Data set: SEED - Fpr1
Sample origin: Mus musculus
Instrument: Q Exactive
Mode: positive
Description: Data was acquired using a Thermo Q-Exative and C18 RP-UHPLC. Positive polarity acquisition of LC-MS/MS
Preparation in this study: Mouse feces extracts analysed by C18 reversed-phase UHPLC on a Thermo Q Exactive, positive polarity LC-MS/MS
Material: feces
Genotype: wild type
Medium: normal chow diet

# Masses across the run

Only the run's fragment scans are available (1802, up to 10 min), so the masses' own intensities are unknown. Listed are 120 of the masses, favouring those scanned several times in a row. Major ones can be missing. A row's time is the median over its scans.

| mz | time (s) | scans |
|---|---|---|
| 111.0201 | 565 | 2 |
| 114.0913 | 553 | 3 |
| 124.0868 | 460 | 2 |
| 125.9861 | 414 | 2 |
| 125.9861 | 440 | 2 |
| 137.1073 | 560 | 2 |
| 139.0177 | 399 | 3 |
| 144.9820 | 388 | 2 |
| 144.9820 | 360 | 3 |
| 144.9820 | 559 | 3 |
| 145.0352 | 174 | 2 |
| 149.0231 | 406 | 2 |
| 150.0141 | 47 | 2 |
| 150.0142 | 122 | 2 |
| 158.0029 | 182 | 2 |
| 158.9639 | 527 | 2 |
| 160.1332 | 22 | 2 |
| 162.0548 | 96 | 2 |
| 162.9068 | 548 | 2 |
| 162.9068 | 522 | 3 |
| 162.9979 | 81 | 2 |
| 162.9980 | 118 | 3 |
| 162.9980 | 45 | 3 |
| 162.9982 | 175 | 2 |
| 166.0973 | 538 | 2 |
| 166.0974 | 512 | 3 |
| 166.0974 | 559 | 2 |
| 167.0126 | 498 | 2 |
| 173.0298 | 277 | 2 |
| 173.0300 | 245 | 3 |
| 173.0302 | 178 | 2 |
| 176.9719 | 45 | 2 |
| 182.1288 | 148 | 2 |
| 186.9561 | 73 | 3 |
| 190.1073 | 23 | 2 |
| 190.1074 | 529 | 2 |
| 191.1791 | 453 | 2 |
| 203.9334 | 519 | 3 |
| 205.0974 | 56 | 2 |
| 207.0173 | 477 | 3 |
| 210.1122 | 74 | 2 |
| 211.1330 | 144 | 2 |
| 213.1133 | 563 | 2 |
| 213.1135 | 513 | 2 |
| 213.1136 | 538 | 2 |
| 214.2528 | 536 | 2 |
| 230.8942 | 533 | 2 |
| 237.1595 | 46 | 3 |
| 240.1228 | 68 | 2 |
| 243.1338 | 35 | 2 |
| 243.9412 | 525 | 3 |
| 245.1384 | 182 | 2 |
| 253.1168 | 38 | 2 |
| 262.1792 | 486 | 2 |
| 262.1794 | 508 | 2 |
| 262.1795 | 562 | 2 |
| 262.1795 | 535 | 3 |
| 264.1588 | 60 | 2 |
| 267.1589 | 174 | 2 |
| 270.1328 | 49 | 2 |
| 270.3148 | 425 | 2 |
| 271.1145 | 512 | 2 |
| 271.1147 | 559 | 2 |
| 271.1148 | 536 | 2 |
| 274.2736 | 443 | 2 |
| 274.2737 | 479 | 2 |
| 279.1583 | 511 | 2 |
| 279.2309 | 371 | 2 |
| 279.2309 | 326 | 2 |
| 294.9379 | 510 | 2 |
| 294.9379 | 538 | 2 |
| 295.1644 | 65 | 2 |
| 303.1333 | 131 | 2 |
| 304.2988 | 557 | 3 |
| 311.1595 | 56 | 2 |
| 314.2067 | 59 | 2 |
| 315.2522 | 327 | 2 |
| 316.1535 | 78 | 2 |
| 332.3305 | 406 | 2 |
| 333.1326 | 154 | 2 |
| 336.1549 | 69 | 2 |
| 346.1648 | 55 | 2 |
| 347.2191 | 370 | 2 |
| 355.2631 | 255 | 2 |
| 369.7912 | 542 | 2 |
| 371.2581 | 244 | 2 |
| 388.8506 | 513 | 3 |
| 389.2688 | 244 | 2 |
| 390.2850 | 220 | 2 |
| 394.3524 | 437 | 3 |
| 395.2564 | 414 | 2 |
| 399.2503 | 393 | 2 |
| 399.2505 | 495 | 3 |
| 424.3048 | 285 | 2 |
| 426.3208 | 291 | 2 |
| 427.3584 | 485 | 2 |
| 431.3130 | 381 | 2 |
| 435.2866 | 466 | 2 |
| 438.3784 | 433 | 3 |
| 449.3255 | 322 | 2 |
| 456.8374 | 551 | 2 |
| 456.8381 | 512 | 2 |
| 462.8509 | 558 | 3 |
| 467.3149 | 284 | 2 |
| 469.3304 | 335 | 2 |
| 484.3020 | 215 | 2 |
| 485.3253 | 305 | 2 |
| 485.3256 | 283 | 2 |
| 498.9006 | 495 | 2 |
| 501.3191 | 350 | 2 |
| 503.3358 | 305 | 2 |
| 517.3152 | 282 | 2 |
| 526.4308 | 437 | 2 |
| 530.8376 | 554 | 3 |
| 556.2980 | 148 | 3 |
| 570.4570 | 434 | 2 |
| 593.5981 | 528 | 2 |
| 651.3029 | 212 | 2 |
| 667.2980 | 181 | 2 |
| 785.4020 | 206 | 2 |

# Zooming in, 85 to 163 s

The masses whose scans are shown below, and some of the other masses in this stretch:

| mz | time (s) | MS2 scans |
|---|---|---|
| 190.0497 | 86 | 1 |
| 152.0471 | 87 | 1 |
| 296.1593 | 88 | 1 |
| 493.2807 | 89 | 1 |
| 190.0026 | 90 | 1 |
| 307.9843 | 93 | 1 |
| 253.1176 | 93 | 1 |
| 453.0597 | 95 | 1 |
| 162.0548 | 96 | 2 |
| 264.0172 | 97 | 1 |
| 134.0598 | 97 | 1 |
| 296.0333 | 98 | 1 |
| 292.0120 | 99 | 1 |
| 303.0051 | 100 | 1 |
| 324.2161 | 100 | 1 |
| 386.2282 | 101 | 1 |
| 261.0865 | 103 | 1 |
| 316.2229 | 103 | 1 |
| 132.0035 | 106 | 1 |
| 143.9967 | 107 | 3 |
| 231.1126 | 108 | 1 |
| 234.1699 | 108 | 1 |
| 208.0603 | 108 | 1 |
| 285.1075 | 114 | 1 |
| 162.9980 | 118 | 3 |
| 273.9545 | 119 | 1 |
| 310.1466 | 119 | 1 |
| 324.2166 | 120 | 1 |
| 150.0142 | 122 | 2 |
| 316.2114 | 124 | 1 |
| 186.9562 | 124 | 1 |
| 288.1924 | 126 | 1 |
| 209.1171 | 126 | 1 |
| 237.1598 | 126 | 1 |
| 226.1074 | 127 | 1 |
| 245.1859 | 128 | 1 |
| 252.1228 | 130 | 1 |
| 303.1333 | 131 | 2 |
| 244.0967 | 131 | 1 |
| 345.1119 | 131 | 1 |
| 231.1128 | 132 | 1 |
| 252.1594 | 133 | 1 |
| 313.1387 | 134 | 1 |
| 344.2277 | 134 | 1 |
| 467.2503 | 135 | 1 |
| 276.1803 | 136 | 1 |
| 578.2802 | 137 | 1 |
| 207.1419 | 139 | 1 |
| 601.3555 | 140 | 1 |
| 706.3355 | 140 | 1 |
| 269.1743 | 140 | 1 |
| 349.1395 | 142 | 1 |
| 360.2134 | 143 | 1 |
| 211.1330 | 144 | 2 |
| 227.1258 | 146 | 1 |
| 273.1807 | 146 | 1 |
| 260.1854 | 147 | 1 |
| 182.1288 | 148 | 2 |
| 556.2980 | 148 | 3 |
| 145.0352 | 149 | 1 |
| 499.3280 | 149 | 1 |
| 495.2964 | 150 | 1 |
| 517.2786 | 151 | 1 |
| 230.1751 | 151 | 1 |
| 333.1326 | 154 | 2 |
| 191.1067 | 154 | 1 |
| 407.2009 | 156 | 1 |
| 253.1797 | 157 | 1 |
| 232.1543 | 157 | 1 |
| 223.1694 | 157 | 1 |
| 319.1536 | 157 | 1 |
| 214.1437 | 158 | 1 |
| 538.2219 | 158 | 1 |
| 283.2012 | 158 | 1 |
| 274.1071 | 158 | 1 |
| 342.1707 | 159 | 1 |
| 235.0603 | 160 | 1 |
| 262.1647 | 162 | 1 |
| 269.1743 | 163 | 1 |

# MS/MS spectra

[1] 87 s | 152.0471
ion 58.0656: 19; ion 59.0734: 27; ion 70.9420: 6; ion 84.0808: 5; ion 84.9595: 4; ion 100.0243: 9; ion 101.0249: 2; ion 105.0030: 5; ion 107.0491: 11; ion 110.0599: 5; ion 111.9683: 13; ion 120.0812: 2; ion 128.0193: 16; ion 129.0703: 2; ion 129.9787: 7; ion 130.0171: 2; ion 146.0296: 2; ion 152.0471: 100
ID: By mass alone: 107.0491 C7H7O+, 84.0808 C5H10N+, 58.0656 C3H8N+. Possible markers: 84.0808 (lysine or pipecolate immonium). Formula: undetermined. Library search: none.

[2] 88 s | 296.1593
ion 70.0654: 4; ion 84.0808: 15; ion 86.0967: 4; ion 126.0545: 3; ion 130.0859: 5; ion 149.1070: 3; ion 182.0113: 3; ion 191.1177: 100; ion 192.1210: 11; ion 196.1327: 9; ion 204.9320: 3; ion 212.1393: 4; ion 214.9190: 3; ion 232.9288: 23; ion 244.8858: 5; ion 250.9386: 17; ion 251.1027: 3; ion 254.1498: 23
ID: Mass differences fit C2H2O to 254.1498. By mass alone: 84.0808 C5H10N+. Formula: undetermined. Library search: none.

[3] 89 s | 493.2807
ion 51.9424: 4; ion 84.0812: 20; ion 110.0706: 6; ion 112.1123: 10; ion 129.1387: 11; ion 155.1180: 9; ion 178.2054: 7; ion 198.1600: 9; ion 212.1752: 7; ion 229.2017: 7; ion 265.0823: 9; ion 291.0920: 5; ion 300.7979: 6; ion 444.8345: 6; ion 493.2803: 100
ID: Tentative composition C28H37N4O4+. This scan alone may not settle the call. Confidence 0.70.
Ranked candidates for C28H36N4O4 [M+H]+:
  0.26 O=C1C2c3cc(ccc3OC2c2ccc(O)cc2)C2CC(O)=NCCCN1CCCCNCCCN2
  0.08 O=C1CC2NCCCNCCCCN(CCCN1)C(=O)C1c3c(cccc32)OC1c1ccc(O)cc1
  0.04 O=C1CC2NCCCNCCCCN(CCCN1)C(=O)C=Cc1ccc(O)c(c1)Oc1ccc2cc1
  0.62 not listed
Peak formulas, by exact mass:
  493.2803 = C28H37N4O4+ (precursor)
  229.2017 = C11H25N4O+
  212.1752 = C11H22N3O+
  198.1600 = C10H20N3O+
  155.1180 = C8H15N2O+
  129.1387 = C7H17N2+
  112.1123 = C7H14N+
  110.0706 = C5H8N3+
  84.0812 = C5H10N+

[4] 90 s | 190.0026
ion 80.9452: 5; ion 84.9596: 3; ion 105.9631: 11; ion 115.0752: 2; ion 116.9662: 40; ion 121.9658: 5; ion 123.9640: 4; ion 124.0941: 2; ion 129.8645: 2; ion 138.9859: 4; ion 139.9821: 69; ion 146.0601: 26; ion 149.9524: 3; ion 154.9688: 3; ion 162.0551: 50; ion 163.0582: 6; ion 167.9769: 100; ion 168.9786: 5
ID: Reads as inorganic or metal-containing ion. Confidence 0.80.

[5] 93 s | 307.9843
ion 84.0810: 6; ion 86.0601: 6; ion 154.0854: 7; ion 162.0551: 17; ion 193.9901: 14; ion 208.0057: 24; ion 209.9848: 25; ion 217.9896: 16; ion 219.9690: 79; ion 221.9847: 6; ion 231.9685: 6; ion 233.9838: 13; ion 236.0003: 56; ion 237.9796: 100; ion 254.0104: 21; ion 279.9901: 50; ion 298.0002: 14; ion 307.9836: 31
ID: Likely iron adduct ion: FeC11H10NO6+. Confidence 0.86.

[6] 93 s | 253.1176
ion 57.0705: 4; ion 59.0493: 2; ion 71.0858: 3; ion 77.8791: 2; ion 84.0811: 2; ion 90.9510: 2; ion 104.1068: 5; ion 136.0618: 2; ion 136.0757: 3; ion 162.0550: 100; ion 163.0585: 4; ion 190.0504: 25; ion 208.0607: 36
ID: Likely formula C12H13NO4 ([M+NH4]+, ion C12H17N2O4+). Confidence 0.85.
Peak formulas, by exact mass:
  208.0607 = C10H10NO4+ (loss of C2H7N)
  190.0504 = C10H8NO3+
  162.0550 = C9H8NO2+ (loss of C3H9NO2)

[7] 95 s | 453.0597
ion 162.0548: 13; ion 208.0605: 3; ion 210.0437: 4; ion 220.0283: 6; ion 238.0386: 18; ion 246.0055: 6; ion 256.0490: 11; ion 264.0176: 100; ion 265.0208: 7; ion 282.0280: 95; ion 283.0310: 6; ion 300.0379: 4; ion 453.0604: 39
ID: Formula candidates: C18H17N2O10S+, score 0.44. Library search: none.

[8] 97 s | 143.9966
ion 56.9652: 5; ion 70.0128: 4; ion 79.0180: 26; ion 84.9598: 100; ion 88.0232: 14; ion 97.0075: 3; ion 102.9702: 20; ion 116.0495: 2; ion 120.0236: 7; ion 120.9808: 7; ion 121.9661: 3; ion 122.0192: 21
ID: Reads as inorganic or metal-containing ion. This scan alone may not settle the call. Confidence 0.78.

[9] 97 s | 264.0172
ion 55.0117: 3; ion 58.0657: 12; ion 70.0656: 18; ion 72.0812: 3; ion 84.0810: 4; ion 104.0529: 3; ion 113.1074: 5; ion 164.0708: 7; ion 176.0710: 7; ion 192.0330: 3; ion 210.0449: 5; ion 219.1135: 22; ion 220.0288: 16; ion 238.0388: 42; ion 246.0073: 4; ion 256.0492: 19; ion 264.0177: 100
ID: Mass differences fit CO2 to 220.0288. By mass alone: 70.0656 C4H8N+, 58.0657 C3H8N+. Possible markers: 70.0656 (proline immonium). Formula: undetermined. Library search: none.

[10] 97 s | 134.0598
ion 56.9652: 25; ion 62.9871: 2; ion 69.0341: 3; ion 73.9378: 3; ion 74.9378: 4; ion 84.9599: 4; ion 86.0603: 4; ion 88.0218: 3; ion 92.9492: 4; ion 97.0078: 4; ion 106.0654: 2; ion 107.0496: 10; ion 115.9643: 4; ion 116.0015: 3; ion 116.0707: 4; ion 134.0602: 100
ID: Tentative composition C8H8NO+.

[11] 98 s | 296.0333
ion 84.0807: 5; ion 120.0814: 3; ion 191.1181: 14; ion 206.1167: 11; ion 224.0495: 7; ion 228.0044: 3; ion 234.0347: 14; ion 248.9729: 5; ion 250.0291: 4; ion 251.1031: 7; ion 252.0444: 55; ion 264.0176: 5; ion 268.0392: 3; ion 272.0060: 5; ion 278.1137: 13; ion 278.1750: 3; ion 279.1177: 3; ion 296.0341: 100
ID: Mass differences fit CO2 to 252.0444. Formula candidates: C11H10N3O5S+, score 0.56. Top candidate: [M+H]+ of C11H9N3O5S. If C11H10N3O5S+: assigned product ions: 268.0392 C10H10N3O4S+, 252.0444 C10H10N3O3S+, 250.0291 C10H8N3O3S+, 224.0495 C9H10N3O2S+, 120.0814 C8H10N+. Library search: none.

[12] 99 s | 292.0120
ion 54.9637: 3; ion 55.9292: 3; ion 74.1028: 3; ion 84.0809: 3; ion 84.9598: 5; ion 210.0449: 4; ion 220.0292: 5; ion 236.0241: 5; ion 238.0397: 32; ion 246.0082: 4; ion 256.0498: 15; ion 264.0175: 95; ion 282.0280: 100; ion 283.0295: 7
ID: Reads as metal adduct ion. Confidence 0.54.

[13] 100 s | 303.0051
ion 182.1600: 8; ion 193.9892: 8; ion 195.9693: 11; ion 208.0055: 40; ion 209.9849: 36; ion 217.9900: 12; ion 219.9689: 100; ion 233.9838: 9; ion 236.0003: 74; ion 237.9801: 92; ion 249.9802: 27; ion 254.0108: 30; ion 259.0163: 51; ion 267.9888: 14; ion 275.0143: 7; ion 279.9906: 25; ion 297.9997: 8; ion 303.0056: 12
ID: Likely iron adduct ion: FeC12H11N2O4+. Confidence 0.75.

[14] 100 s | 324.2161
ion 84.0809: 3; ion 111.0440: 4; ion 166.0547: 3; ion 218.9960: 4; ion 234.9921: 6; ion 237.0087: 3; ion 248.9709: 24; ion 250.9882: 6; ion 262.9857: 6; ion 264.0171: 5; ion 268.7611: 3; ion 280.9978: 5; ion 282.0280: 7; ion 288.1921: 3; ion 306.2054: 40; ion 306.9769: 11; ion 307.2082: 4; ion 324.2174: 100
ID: Tentative composition C18H30NO4+. This scan alone may not settle the call.

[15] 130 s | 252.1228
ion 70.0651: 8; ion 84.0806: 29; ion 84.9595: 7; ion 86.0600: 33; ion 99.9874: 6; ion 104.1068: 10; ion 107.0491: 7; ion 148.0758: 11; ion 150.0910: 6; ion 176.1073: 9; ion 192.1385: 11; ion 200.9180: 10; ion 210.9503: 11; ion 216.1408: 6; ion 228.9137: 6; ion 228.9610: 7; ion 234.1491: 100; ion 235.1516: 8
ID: Tentative composition C13H18NO4+.

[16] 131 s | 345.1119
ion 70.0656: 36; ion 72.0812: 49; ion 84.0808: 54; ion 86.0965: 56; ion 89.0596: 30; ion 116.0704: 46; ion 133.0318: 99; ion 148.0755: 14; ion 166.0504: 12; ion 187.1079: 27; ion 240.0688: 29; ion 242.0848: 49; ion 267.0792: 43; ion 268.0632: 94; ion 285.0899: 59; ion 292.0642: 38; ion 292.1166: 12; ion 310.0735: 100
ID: Tentative composition C14H21N2O6S+. Confidence 0.50.
Peak formulas, by exact mass:
  310.0735 = C14H16NO5S+ (loss of H2O + NH3)
  292.0642 = C14H14NO4S+ (loss of 2 H2O + NH3)
  285.0899 = C12H17N2O4S+ (loss of C2H4O2)
  268.0632 = C12H14NO4S+ (loss of C2H7NO2)
  267.0792 = C12H15N2O3S+ (loss of C2H6O3)
  242.0848 = C11H16NO3S+
  240.0688 = C11H14NO3S+
  187.1079 = C8H15N2O3+
  166.0504 = C8H8NO3+
  148.0755 = C9H10NO+
  133.0318 = C5H9O2S+
  116.0704 = C5H10NO2+
  89.0596 = C4H9O2+
  86.0965 = C5H12N+
  84.0808 = C5H10N+
  72.0812 = C4H10N+
  70.0656 = C4H8N+

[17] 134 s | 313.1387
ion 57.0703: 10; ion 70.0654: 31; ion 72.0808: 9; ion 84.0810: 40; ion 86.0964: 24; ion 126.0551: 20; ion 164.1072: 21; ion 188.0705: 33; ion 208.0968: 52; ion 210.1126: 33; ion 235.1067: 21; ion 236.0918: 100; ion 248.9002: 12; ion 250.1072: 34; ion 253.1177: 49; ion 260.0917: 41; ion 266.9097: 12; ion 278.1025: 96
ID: Tentative composition C14H21N2O6+. Confidence 0.76.
Peak formulas, by exact mass:
  278.1025 = C14H16NO5+ (loss of H2O + NH3)
  260.0917 = C14H14NO4+ (loss of 2 H2O + NH3)
  253.1177 = C12H17N2O4+ (loss of C2H4O2)
  250.1072 = C13H16NO4+ (loss of CH5NO2)
  236.0918 = C12H14NO4+ (loss of C2H7NO2)
  235.1067 = C12H15N2O3+ (loss of C2H6O3)
  210.1126 = C11H16NO3+
  208.0968 = C11H14NO3+
  188.0705 = C11H10NO2+
  164.1072 = C10H14NO+
  126.0551 = C6H8NO2+
  86.0964 = C5H12N+
  84.0810 = C5H10N+
  72.0808 = C4H10N+
  70.0654 = C4H8N+
  57.0703 = C4H9+

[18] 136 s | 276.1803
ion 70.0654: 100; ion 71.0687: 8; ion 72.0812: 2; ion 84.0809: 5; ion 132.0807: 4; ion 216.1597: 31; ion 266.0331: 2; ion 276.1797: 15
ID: Likely formula C13H25NO5 ([M+H]+, ion C13H26NO5+). Confidence 0.79.
Peak formulas, by exact mass:
  276.1797 = C13H26NO5+ (precursor)
  216.1597 = C11H22NO3+ (loss of C2H4O2)
  132.0807 = C9H10N+
  84.0809 = C5H10N+
  70.0654 = C4H8N+

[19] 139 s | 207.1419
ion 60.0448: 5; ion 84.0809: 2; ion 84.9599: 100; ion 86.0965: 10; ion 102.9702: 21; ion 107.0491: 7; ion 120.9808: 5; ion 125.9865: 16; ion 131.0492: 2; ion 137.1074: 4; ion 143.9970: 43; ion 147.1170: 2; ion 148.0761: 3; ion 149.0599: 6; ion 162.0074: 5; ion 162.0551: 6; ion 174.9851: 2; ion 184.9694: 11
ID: Formula: undetermined. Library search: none.

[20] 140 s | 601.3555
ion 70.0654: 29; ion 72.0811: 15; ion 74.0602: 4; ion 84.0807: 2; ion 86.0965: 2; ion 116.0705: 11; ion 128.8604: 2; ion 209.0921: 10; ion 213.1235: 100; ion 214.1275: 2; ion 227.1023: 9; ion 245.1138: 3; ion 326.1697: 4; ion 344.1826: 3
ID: Tentative composition C27H49N6O9+. Confidence 0.88.
Peak formulas, by exact mass:
  227.1023 = C10H15N2O4+
  213.1235 = C10H17N2O3+
  209.0921 = C10H13N2O3+
  116.0705 = C5H10NO2+
  72.0811 = C4H10N+
  70.0654 = C4H8N+

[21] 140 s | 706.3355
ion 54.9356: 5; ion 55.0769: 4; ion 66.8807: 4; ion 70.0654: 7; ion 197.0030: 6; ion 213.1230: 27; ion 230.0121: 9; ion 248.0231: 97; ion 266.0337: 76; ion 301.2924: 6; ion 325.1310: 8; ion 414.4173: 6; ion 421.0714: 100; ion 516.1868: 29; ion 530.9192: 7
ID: Tentative composition C30H49N7NaO11+. This ion alone may not settle the call. Confidence 0.63.
Peak formulas, by exact mass:
  421.0714 = C13H14N6NaO9+
  213.1230 = C10H17N2O3+
  70.0654 = C4H8N+

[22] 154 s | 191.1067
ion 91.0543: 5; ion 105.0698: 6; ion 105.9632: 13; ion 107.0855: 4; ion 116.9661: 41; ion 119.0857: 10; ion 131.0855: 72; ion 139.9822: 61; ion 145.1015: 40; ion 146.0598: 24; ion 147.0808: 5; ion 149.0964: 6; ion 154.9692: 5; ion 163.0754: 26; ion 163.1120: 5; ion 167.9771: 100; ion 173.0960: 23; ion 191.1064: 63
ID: The ion is C12H15O2+. This scan alone may not settle the call.

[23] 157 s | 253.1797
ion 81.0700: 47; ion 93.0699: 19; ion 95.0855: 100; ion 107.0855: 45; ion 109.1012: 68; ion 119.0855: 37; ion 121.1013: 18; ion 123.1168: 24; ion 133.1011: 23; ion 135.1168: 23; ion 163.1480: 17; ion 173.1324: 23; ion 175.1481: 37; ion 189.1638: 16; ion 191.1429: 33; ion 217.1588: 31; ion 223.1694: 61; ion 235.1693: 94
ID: Likely formula C15H24O3 ([M+H]+, ion C15H25O3+). Confidence 0.88.
Peak formulas, by exact mass:
  235.1693 = C15H23O2+ (loss of H2O)
  223.1694 = C14H23O2+ (loss of CH2O)
  217.1588 = C15H21O+ (loss of 2 H2O)
  191.1429 = C13H19O+ (loss of C2H6O2)
  189.1638 = C14H21+ (loss of CH2O2 + H2O)
  175.1481 = C13H19+ (loss of C2H6O3)
  173.1324 = C13H17+
  163.1480 = C12H19+ (loss of C3H6O3)
  135.1168 = C10H15+
  133.1011 = C10H13+
  123.1168 = C9H15+
  121.1013 = C9H13+
  119.0855 = C9H11+
  109.1012 = C8H13+
  107.0855 = C8H11+
  95.0855 = C7H11+
  93.0699 = C7H9+
  81.0700 = C6H9+

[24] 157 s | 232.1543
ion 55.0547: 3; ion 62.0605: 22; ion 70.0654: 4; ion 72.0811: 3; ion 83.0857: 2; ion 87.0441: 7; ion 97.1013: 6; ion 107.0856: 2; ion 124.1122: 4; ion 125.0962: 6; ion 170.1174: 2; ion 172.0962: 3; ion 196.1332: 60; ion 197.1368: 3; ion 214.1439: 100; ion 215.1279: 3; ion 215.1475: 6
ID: The ion is C11H22NO4+. Confidence 1.00. Likely class: Hydroxy acids and derivatives.
Peak formulas, by exact mass:
  214.1439 = C11H20NO3+ (loss of H2O)
  196.1332 = C11H18NO2+ (loss of 2 H2O)
  125.0962 = C8H13O+
  124.1122 = C8H14N+
  97.1013 = C7H13+
  87.0441 = C4H7O2+
  62.0605 = C2H8NO+

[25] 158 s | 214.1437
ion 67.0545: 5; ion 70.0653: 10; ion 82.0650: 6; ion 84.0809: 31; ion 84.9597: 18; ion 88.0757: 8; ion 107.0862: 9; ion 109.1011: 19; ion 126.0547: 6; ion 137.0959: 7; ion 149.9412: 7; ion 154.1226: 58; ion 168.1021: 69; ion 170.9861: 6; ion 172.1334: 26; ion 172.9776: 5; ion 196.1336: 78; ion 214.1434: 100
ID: The ion is C11H20NO3+. Confidence 1.00.
Peak formulas, by exact mass:
  214.1434 = C11H20NO3+ (precursor)
  196.1336 = C11H18NO2+ (loss of H2O)
  172.1334 = C9H18NO2+ (loss of C2H2O)
  168.1021 = C9H14NO2+ (loss of C2H6O)
  154.1226 = C9H16NO+ (loss of C2H4O2)
  137.0959 = C9H13O+ (loss of C2H7NO2)
  126.0547 = C6H8NO2+ (loss of C5H12O)
  109.1011 = C8H13+
  107.0862 = C8H11+
  88.0757 = C4H10NO+
  84.0809 = C5H10N+
  82.0650 = C5H8N+
  70.0653 = C4H8N+
  67.0545 = C5H7+

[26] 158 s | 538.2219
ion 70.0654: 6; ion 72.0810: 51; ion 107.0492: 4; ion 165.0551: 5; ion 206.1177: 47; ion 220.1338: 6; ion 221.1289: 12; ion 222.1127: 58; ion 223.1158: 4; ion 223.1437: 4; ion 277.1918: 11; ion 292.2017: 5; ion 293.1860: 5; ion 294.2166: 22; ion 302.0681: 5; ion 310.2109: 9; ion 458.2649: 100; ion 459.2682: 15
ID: Likely formula C25H35N3O8S ([M+H]+, ion C25H36N3O8S+). Confidence 0.94.
Peak formulas, by exact mass:
  458.2649 = C25H36N3O5+ (loss of SO3)
  302.0681 = C12H16NO6S+
  294.2166 = C16H28N3O2+
  293.1860 = C16H25N2O3+
  292.2017 = C16H26N3O2+
  277.1918 = C16H25N2O2+
  223.1437 = C12H19N2O2+
  222.1127 = C12H16NO3+
  221.1289 = C12H17N2O2+
  220.1338 = C13H18NO2+
  206.1177 = C12H16NO2+
  165.0551 = C9H9O3+
  107.0492 = C7H7O+
  72.0810 = C4H10N+
  70.0654 = C4H8N+

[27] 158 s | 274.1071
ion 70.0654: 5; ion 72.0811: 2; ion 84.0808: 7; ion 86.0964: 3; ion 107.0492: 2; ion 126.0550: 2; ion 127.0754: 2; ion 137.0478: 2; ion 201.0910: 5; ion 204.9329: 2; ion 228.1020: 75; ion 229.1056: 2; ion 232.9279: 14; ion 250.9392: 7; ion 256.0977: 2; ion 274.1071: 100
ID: Formula C15H15NO4 ([M+H]+), rings plus double bonds: 9. No structure assigned.
Peak formulas, by exact mass:
  274.1071 = C15H16NO4+ (precursor)
  228.1020 = C14H14NO2+ (loss of CH2O2)
  201.0910 = C13H13O2+ (loss of C2H3NO2)
  84.0808 = C5H10N+
  70.0654 = C4H8N+

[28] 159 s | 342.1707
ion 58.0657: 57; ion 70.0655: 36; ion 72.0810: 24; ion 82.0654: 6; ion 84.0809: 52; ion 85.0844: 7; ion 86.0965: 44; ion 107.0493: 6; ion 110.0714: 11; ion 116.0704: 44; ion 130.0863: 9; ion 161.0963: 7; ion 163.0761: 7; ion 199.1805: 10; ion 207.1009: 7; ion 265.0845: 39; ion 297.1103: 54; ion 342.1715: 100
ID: Likely formula C20H24NO4 ([M]+, ion C20H24NO4+). Confidence 0.84.
Ranked candidates:
  0.11 Magnoflorine, COc1cc2c3c(c1[O-])-c1c(ccc(OC)c1O)CC3[N+](C)(C)CC2 as [M]+
  0.07 COc1cc2c(cc1O)CC1c3c(cc(O)c(OC)c3-2)CC[N+]1(C)C as [M]+
  0.06 CCN1CCc2cc(OC)c(O)c3c2C1Cc1cc(O)c(OC)cc1-3 as [M+H]+
  0.05 COc1ccc2c(c1O)-c1c(OC)c(O)cc3c1C(C2)[N+](C)(C)CC3 as [M]+
  0.04 COc1cc2c3c(c1O)-c1c(ccc(O)c1OC)CC3[N+](C)(C)CC2 as [M]+
  0.67 not listed
Peak formulas, by exact mass:
  342.1715 = C20H24NO4+ (precursor)
  207.1009 = C12H15O3+
  163.0761 = C10H11O2+
  161.0963 = C11H13O+
  130.0863 = C6H12NO2+
  116.0704 = C5H10NO2+
  107.0493 = C7H7O+
  86.0965 = C5H12N+
  84.0809 = C5H10N+
  82.0654 = C5H8N+
  72.0810 = C4H10N+
  70.0655 = C4H8N+
  58.0657 = C3H8N+

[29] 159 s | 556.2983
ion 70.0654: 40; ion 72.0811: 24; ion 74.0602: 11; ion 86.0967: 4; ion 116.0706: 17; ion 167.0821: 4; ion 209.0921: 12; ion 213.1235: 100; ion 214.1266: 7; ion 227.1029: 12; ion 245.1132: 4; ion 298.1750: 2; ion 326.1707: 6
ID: Likely formula C25H41N5O9 ([M+H]+, ion C25H42N5O9+). Confidence 0.99. Likely class: Polypeptides.
Ranked candidates for C25H41N5O9 [M+H]+:
  0.20 CC(=O)NC(C(=O)NC(C(=O)NC(C(=O)N1CCCC1C(=O)N1CCCC1C(=O)O)C(C)C)C(C)O)C(C)O (in silico)
  0.80 not listed
Peak formulas, by exact mass:
  326.1707 = C15H24N3O5+
  227.1029 = C10H15N2O4+
  213.1235 = C10H17N2O3+
  209.0921 = C10H13N2O3+
  116.0706 = C5H10NO2+
  74.0602 = C3H8NO+
  72.0811 = C4H10N+
  70.0654 = C4H8N+

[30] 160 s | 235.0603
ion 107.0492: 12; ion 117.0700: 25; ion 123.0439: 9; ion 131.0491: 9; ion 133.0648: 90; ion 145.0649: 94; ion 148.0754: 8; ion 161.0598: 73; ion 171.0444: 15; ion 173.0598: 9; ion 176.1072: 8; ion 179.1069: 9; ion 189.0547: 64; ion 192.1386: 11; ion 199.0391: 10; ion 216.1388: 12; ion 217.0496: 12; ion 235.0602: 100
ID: Likely formula C12H10O5 ([M+H]+, ion C12H11O5+). Confidence 0.92.
Peak formulas, by exact mass:
  235.0602 = C12H11O5+ (precursor)
  217.0496 = C12H9O4+ (loss of H2O)
  199.0391 = C12H7O3+ (loss of 2 H2O)
  189.0547 = C11H9O3+ (loss of CH2O2)
  173.0598 = C11H9O2+ (loss of CH2O3)
  171.0444 = C11H7O2+ (loss of CH2O2 + H2O)
  161.0598 = C10H9O2+ (loss of C2H2O3)
  145.0649 = C10H9O+ (loss of C2H2O4)
  133.0648 = C9H9O+
  131.0491 = C9H7O+
  123.0439 = C7H7O2+
  117.0700 = C9H9+
  107.0492 = C7H7O+

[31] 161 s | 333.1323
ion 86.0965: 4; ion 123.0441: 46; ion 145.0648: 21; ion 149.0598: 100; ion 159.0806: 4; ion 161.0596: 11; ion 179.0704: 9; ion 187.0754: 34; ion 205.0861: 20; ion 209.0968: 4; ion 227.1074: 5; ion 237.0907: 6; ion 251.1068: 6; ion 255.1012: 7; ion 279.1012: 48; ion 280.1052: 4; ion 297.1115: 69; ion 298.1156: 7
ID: The ion is C18H21O6+. Confidence 1.00.
Peak formulas, by exact mass:
  297.1115 = C18H17O4+ (loss of 2 H2O)
  279.1012 = C18H15O3+ (loss of 3 H2O)
  255.1012 = C16H15O3+ (loss of C2H6O3)
  251.1068 = C17H15O2+
  237.0907 = C16H13O2+
  227.1074 = C15H15O2+
  205.0861 = C12H13O3+
  187.0754 = C12H11O2+
  179.0704 = C10H11O3+
  161.0596 = C10H9O2+
  149.0598 = C9H9O2+
  145.0648 = C10H9O+
  123.0441 = C7H7O2+

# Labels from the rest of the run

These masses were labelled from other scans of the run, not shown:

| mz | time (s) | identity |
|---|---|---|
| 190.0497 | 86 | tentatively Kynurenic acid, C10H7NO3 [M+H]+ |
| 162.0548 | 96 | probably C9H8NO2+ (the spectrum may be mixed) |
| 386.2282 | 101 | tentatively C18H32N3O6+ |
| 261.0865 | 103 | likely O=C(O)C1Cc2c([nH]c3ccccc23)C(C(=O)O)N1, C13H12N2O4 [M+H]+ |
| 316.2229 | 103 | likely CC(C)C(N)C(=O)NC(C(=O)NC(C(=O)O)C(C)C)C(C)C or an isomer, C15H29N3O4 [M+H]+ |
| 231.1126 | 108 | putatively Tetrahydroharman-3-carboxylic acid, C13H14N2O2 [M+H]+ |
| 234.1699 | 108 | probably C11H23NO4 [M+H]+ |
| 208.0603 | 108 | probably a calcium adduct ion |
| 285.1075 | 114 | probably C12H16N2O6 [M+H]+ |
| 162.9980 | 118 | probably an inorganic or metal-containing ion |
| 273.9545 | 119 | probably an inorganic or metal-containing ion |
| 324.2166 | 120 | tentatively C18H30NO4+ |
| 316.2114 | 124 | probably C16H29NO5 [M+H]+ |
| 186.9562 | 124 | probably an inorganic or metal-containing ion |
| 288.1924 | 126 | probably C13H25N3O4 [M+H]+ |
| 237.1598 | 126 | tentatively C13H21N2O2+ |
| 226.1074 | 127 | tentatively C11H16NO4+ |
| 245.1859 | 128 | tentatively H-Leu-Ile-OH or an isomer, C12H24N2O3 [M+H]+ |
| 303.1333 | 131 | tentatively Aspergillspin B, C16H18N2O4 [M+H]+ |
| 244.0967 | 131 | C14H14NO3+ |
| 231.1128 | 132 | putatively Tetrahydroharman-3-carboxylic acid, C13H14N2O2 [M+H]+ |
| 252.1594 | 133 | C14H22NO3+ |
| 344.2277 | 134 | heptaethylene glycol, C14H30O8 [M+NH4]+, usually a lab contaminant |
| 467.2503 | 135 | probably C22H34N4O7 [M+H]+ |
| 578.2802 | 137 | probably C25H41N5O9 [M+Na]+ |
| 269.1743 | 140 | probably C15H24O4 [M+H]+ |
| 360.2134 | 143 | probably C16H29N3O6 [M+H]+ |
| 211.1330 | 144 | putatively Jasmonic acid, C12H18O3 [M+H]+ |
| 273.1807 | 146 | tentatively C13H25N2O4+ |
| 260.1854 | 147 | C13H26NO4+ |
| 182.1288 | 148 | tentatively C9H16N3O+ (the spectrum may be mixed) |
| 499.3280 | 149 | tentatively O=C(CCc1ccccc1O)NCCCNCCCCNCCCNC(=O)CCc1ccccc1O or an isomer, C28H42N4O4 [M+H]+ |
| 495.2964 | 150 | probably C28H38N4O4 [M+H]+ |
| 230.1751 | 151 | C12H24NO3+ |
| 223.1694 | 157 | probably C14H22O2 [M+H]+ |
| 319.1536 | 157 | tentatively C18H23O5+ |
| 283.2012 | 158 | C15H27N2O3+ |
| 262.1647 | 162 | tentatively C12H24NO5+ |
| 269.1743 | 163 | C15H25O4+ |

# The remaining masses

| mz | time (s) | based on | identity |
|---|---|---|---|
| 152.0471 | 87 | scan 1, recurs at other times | unassigned (perhaps background, or a peak's tail) |
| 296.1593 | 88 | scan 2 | unassigned |
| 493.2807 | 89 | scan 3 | tentatively C28H37N4O4+ |
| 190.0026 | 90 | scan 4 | probably an inorganic or metal-containing ion |
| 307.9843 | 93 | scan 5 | probably an iron adduct ion |
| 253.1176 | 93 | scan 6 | probably C12H13NO4 [M+NH4]+ |
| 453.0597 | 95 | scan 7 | unassigned |
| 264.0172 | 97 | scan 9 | unassigned |
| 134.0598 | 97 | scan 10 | tentatively C8H8NO+ |
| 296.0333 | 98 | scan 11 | unassigned |
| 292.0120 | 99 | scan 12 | probably a metal adduct ion |
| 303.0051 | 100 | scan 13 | probably an iron adduct ion |
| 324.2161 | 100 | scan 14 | tentatively C18H30NO4+ |
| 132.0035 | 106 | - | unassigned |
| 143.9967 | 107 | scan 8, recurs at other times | probably an inorganic or metal-containing ion (perhaps background, or a peak's tail) |
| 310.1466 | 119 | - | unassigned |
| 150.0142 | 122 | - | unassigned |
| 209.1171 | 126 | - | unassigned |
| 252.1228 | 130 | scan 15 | tentatively C13H18NO4+ |
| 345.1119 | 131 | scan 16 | tentatively C14H21N2O6S+ |
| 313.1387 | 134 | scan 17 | tentatively C14H21N2O6+ |
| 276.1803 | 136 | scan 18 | probably C13H25NO5 [M+H]+ |
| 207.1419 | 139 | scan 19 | unassigned |
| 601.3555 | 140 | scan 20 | tentatively C27H49N6O9+ |
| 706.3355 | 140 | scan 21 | tentatively C30H49N7NaO11+ |
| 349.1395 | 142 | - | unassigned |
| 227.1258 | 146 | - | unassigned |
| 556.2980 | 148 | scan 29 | probably C25H41N5O9 [M+H]+ |
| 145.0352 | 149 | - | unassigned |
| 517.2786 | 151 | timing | probably [M+Na]+ of the molecule that gives 495.2964 (C28H38N4O4) |
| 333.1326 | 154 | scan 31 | C18H21O6+ |
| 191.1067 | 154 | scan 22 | probably C12H15O2+ |
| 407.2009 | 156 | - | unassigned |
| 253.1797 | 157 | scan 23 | probably C15H24O3 [M+H]+ |
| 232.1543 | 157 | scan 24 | C11H22NO4+ |
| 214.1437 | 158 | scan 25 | C11H20NO3+ |
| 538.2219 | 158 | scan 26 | probably C25H35N3O8S [M+H]+ |
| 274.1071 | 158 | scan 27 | probably C15H15NO4 [M+H]+ |
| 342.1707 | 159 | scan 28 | probably C20H24NO4 [M]+ |
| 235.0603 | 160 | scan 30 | probably C12H10O5 [M+H]+ |

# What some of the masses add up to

- At 150 s, 2 masses probably come from one molecule, C28H38N4O4: 495.2964 [M+H]+ and 517.2786 [M+Na]+.